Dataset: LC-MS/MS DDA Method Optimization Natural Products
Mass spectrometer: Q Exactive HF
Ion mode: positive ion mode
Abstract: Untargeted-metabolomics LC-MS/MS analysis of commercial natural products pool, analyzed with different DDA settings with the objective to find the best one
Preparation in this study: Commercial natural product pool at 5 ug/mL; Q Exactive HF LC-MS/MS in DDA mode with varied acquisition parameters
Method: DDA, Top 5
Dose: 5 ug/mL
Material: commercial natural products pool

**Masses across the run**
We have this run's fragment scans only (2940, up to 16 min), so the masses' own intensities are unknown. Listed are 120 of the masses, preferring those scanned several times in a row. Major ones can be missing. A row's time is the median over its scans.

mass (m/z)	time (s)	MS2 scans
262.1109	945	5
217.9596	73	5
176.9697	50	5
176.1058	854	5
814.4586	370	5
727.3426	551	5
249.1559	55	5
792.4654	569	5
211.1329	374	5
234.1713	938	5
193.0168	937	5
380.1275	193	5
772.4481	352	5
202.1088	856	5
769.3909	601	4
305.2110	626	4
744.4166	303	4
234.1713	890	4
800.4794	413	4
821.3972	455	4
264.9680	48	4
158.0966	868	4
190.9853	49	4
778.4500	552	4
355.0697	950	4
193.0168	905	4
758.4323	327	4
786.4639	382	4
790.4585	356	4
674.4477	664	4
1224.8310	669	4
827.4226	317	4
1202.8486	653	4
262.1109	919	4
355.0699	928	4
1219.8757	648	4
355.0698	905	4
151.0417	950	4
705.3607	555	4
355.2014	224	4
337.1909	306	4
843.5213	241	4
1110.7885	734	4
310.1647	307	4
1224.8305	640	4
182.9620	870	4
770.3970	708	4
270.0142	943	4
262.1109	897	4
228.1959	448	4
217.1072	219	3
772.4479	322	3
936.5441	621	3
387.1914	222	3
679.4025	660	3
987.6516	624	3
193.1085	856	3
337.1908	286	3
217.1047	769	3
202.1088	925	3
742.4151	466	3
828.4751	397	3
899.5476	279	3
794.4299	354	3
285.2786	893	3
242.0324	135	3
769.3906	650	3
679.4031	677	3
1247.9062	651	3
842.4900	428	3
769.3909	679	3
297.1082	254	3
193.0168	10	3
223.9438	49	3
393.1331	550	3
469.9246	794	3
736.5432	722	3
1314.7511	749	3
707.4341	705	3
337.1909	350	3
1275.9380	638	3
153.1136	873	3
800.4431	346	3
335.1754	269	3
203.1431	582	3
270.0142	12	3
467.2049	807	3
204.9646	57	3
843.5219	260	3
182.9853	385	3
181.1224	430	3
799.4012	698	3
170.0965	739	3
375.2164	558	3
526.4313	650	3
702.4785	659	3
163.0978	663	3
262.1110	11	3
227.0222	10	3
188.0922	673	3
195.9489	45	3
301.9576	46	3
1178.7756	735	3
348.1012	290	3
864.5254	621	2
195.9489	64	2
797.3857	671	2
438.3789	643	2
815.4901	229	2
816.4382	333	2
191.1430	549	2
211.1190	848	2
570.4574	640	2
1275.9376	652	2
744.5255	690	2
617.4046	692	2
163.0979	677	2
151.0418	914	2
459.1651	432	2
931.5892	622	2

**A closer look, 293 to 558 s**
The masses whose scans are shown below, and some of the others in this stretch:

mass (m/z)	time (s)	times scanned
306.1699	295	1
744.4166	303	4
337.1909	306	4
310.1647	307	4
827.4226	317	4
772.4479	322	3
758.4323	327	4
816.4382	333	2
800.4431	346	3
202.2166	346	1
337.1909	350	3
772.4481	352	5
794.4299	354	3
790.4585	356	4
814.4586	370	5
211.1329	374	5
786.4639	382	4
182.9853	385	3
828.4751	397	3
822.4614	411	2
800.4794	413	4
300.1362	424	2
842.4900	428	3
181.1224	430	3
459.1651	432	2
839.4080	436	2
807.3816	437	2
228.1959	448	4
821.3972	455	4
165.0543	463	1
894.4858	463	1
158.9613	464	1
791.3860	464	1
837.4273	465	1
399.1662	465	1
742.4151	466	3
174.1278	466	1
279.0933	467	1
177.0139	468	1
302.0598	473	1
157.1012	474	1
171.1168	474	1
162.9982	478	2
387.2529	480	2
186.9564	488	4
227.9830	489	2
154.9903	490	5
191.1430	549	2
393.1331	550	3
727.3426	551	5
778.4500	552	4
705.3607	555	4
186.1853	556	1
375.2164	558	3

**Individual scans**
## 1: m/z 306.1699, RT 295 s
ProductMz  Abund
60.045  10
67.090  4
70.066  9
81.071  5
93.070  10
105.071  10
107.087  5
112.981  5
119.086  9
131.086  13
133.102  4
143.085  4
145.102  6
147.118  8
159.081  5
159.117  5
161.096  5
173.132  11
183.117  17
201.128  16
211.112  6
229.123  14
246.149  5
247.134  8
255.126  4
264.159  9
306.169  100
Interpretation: Ion formula C17H24NO4+; adduct and structure open.
Assigned peaks:
m/z 60.045 C2H6NO+
m/z 70.066 C4H8N+
m/z 81.071 C6H9+
m/z 93.070 C7H9+
m/z 105.071 C8H9+
m/z 119.086 C9H11+ loss of C8H13NO4
m/z 131.086 C10H11+ loss of C7H13NO4
m/z 133.102 C10H13+ loss of C7H11NO4
m/z 143.085 C11H11+ loss of C6H13NO4
m/z 145.102 C11H13+ loss of C6H11NO4
m/z 147.118 C11H15+ loss of C6H9NO4
m/z 159.081 C11H11O+ loss of C6H13NO3
m/z 159.117 C12H15+ loss of C5H9NO4
m/z 161.096 C11H13O+ loss of C6H11NO3
m/z 173.132 C13H17+ loss of C4H7NO4
m/z 183.117 C14H15+ loss of C3H9NO4
m/z 201.128 C14H17O+ loss of C3H7NO3
m/z 211.112 C15H15O+
m/z 229.123 C15H17O2+ loss of C2H7NO2
m/z 246.149 C15H20NO2+ loss of C2H4O2
m/z 247.134 C15H19O3+ loss of C2H5NO
m/z 255.126 C16H17NO2+•
m/z 264.159 C15H22NO3+ loss of C2H2O
m/z 306.169 C17H24NO4+ (precursor)

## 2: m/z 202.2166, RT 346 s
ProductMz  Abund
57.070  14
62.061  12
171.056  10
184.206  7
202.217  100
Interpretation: Ion C12H28NO+, likely [M+H]+ of C12H27NO; structure open. Likely class: Organonitrogen compounds.
Ranked candidates for C12H27NO [M+H]+:
0.06 2-(decan-2-ylamino)ethanol, CCCCCCCCC(C)NCCO
0.04 1-(decan-2-ylamino)ethanol, CCCCCCCCC(C)NC(C)O
0.90 not listed
Assigned peaks:
m/z 57.070 C4H9+ loss of C8H19NO
m/z 62.061 C2H8NO+ loss of C10H20
m/z 184.206 C12H26N+ loss of H2O
m/z 202.217 C12H28NO+ (precursor)

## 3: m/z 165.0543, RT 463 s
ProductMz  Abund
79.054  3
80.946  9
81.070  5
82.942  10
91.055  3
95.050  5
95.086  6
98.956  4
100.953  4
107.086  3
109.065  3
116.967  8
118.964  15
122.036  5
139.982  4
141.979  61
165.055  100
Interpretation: Tentative composition C9H9O3+. A better scan would help confirm this.

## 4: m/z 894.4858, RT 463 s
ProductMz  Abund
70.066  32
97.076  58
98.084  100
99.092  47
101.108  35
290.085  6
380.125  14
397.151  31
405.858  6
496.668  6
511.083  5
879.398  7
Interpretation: Tentative composition C47H68N5O12+.
Assigned peaks:
m/z 70.066 C4H8N+
m/z 97.076 C5H9N2+
m/z 99.092 C5H11N2+
m/z 101.108 C5H13N2+
m/z 397.151 C20H21N4O5+

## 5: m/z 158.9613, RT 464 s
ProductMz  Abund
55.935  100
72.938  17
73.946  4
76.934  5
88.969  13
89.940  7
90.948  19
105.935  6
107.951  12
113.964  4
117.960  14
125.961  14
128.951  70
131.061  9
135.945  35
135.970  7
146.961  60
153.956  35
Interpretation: Reads as salt cluster ion.

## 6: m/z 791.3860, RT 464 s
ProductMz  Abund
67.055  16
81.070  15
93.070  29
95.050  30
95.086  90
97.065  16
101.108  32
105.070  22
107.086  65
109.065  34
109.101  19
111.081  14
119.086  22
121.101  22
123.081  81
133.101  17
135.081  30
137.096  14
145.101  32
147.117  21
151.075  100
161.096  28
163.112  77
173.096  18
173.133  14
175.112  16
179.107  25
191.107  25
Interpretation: Tentatively COC1C=COC2(C)Oc3c(C)c(O)c4c(O)c(c5c(c4c3C2=O)=NC2(CCNCC2)N=5)NC(=O)C(C)=CC=CC(C)C(O)C(C)C(O)C(C)C(OC(C)=O)C1C or a related isomer (C42H54N4O11, [M+H]+).
Assigned peaks:
m/z 67.055 C5H7+
m/z 81.070 C6H9+
m/z 93.070 C7H9+
m/z 95.050 C6H7O+
m/z 95.086 C7H11+
m/z 97.065 C6H9O+
m/z 101.108 C5H13N2+
m/z 105.070 C8H9+
m/z 107.086 C8H11+
m/z 109.065 C7H9O+
m/z 109.101 C8H13+
m/z 111.081 C7H11O+
m/z 119.086 C9H11+
m/z 121.101 C9H13+
m/z 123.081 C8H11O+
m/z 133.101 C10H13+
m/z 135.081 C9H11O+
m/z 137.096 C9H13O+
m/z 145.101 C11H13+
m/z 147.117 C11H15+
m/z 151.075 C9H11O2+
m/z 161.096 C11H13O+
m/z 163.112 C11H15O+
m/z 173.096 C12H13O+
m/z 173.133 C13H17+
m/z 175.112 C12H15O+
m/z 179.107 C11H15O2+
m/z 191.107 C12H15O2+

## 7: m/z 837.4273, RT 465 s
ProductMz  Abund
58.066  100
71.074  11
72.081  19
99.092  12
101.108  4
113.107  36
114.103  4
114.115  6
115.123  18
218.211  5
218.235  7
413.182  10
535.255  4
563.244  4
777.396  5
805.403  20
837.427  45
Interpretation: Ion C44H61N4O12+, likely [M+H]+ of C44H60N4O12; structure open.
Ranked candidates for C44H60N4O12 [M+H]+:
0.24 Rifametane, CCN(CC)C(C)=NN=Cc1c2c(O)c3c(O)c(C)c4c(c3c1O)C(=O)C(C)(OC=CC(OC)C(C)C(OC(C)=O)C(C)C(O)C(C)C(O)C(C)C=CC=C(C)C(=O)N2)O4
0.23 CCN1CCN(N=Cc2c3c(O)c4c(O)c(C)c5c(c4c2O)C(=O)C(C)(OC=CC(OC)C(C)C(OC(C)=O)C(C)C(O)C(C)C(O)C(C)C=CC=C(C)C(=O)N3)O5)CC1
0.07 COC1C=COC2(C)Oc3c(C)c(O)c4c(O)c(c(C=NN5CCCN(C)CC5)c(O)c4c3C2=O)NC(=O)C(C)=CC=CC(C)C(O)C(C)C(O)C(C)C(OC(C)=O)C1C
0.46 not listed
Assigned peaks:
m/z 58.066 C3H8N+
m/z 72.081 C4H10N+
m/z 99.092 C5H11N2+
m/z 101.108 C5H13N2+
m/z 113.107 C6H13N2+
m/z 114.103 C5H12N3+
m/z 115.123 C6H15N2+
m/z 218.211 C12H28NO2+
m/z 777.396 C43H57N2O11+ loss of CH4N2O
m/z 805.403 C43H57N4O11+ loss of CH4O
m/z 837.427 C44H61N4O12+ (precursor)

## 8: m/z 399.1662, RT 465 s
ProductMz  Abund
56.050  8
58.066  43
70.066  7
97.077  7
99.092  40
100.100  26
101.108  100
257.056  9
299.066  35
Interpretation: By mass alone: 101.108 C5H13N2+, 99.092 C5H11N2+, 97.077 C5H9N2+, 70.066 C4H8N+. No formula scored well. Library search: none.

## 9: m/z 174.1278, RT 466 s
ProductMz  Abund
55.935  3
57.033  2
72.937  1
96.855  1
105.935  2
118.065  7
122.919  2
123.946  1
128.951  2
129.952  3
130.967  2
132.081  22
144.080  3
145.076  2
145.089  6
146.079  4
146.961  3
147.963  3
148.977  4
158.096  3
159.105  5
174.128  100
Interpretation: Ion C12H16N+, likely [M+H]+ of C12H15N; structure open. A better scan would help confirm this.
Ranked candidates for C12H15N [M+H]+:
0.31 2,2,4-Trimethyl-1,2-dihydroquinoline, CC1=CC(C)(C)Nc2ccccc21
0.69 not listed
Assigned peaks:
m/z 118.065 C8H8N+ loss of C4H8
m/z 132.081 C9H10N+ loss of C3H6
m/z 144.080 C10H10N+ loss of C2H6
m/z 145.089 C10H11N+•
m/z 158.096 C11H12N+ loss of CH4
m/z 159.105 C11H13N+•
m/z 174.128 C12H16N+ (precursor)

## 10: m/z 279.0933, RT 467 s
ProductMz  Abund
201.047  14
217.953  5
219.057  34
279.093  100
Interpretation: Ion formula C18H16OP+; adduct and structure open. A better scan would help confirm this.

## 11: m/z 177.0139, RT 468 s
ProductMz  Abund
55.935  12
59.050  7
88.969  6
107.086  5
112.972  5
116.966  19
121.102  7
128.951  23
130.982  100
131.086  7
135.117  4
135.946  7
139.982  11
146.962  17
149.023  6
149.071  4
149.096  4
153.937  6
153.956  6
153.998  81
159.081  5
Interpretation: Reads as inorganic or metal-containing ion.

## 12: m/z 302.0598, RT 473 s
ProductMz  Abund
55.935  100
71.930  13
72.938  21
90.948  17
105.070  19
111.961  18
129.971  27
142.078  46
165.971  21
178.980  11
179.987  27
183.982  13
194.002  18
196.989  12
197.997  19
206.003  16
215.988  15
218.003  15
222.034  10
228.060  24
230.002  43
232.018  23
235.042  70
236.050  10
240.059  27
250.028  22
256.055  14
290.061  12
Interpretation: Reads as iron adduct ion (FeC15H18O3+).

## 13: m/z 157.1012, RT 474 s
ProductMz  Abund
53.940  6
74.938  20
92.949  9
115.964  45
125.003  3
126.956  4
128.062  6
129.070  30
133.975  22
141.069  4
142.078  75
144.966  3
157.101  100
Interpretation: Tentative composition C12H13+.
Assigned peaks:
m/z 129.070 C10H9+ loss of C2H4
m/z 141.069 C11H9+ loss of CH4
m/z 142.078 C11H10+•
m/z 157.101 C12H13+ (precursor)

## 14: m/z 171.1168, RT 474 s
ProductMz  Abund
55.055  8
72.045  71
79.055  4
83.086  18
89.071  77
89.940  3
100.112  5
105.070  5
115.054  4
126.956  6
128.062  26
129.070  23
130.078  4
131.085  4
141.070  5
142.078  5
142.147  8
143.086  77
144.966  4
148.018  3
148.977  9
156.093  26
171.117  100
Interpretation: Ion formula C13H15+; adduct and structure open. A better scan would help confirm this.
Assigned peaks:
m/z 55.055 C4H7+ loss of C9H8
m/z 79.055 C6H7+ loss of C7H8
m/z 83.086 C6H11+ loss of C7H4
m/z 105.070 C8H9+ loss of C5H6
m/z 115.054 C9H7+ loss of C4H8
m/z 128.062 C10H8+•
m/z 129.070 C10H9+ loss of C3H6
m/z 131.085 C10H11+ loss of C3H4
m/z 141.070 C11H9+ loss of C2H6
m/z 143.086 C11H11+ loss of C2H4
m/z 156.093 C12H12+•
m/z 171.117 C13H15+ (precursor)

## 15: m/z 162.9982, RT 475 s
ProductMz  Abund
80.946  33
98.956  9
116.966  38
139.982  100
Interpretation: Reads as inorganic or metal-containing ion.

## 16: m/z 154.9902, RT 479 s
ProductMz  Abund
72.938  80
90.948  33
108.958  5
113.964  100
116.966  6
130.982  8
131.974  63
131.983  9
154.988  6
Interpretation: Reads as inorganic or metal-containing ion.

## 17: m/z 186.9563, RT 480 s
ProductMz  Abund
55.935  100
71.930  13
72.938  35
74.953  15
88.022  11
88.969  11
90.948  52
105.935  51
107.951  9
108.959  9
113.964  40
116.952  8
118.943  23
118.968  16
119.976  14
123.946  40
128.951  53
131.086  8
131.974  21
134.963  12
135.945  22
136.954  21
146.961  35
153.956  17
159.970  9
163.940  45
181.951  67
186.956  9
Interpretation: Reads as inorganic or metal-containing ion.

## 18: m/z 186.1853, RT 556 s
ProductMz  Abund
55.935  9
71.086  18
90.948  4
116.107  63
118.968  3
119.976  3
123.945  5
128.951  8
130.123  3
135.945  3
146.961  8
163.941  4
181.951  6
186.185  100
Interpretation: Ion C11H24NO+, likely [M+H]+ of C11H23NO; structure open.
Ranked candidates for C11H23NO [M+H]+:
0.16 3-methyl-N-(2-methylbutyl)pentanamide, CCC(C)CNC(=O)CC(C)CC
0.15 CCC(C)CNC(=O)C(C)C(C)C (in silico)
0.04 N-[(2S)-2-methylbutyl]hexanamide, CCCCCC(=O)NCC(C)CC
0.65 not listed
Assigned peaks:
m/z 71.086 C5H11+ loss of C6H13NO
m/z 116.107 C6H14NO+ loss of C5H10
m/z 130.123 C7H16NO+ loss of C4H8
m/z 186.185 C11H24NO+ (precursor)

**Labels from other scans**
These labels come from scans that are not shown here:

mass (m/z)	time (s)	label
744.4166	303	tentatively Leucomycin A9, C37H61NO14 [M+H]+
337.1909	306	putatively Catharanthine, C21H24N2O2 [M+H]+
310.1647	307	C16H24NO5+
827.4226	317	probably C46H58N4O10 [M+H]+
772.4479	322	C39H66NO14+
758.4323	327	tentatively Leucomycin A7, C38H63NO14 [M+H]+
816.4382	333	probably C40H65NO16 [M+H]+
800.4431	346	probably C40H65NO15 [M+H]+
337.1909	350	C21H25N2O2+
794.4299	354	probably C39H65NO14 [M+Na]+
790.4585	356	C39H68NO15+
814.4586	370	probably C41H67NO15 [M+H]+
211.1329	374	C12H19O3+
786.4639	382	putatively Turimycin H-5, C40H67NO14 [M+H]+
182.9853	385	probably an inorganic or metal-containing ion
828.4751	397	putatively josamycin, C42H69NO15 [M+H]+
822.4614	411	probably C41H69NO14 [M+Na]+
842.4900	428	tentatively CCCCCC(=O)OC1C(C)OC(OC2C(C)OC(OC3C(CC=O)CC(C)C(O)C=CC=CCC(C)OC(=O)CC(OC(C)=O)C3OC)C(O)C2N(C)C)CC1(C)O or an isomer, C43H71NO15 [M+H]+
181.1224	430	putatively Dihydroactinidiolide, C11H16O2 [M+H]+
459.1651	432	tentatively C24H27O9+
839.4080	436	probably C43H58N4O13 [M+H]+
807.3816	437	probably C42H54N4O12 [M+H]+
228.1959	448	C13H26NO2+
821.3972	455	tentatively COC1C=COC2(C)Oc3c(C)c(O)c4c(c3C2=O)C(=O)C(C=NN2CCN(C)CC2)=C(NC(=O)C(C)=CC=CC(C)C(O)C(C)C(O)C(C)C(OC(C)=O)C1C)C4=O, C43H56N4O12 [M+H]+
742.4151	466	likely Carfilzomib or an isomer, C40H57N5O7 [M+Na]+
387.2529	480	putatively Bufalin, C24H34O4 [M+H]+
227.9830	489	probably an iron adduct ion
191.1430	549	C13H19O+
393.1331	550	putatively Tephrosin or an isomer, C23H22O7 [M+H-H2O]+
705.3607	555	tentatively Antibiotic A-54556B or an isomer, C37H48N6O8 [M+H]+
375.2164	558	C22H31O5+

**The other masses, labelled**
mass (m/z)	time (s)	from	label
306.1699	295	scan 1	C17H24NO4+
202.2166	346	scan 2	probably C12H27NO [M+H]+
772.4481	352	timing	probably [M+H]+ of the molecule that gives 794.4299 (C39H65NO14)
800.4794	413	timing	probably [M+H]+ of the molecule that gives 822.4614 (C41H69NO14)
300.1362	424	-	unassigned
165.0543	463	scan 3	tentatively C9H9O3+
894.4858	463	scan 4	tentatively C47H68N5O12+
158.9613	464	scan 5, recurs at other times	probably a salt cluster ion (perhaps background, or a peak's tail)
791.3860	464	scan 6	tentatively COC1C=COC2(C)Oc3c(C)c(O)c4c(O)c(c5c(c4c3C2=O)=NC2(CCNCC2)N=5)NC(=O)C(C)=CC=CC(C)C(O)C(C)C(O)C(C)C(OC(C)=O)C1C or an isomer, C42H54N4O11 [M+H]+
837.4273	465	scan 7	probably C44H60N4O12 [M+H]+
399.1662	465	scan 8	unassigned
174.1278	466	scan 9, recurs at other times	probably C12H15N [M+H]+ (perhaps background, or a peak's tail)
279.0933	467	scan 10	probably C18H16OP+
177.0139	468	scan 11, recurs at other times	probably an inorganic or metal-containing ion (perhaps background, or a peak's tail)
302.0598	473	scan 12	probably an iron adduct ion
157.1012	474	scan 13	tentatively C12H13+
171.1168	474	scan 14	probably C13H15+
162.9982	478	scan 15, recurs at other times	probably an inorganic or metal-containing ion (perhaps background, or a peak's tail)
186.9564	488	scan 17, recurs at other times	probably an inorganic or metal-containing ion (perhaps background, or a peak's tail)
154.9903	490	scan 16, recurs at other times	probably an inorganic or metal-containing ion (perhaps background, or a peak's tail)
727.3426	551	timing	probably [M+Na]+ of the molecule that gives 705.3607 (tentatively Antibiotic A-54556B or an isomer)
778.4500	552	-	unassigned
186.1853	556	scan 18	probably C11H23NO [M+H]+

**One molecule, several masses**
- At 354 s, 2 masses probably come from one molecule, C39H65NO14: 794.4299 [M+Na]+ and 772.4481 [M+H]+.
- At 411 s, 2 masses probably come from one molecule, C41H69NO14: 822.4614 [M+Na]+ and 800.4794 [M+H]+.
- At 555 s, 2 masses probably come from one molecule, tentatively Antibiotic A-54556B or an isomer (C37H48N6O8): 705.3607 [M+H]+ and 727.3426 [M+Na]+.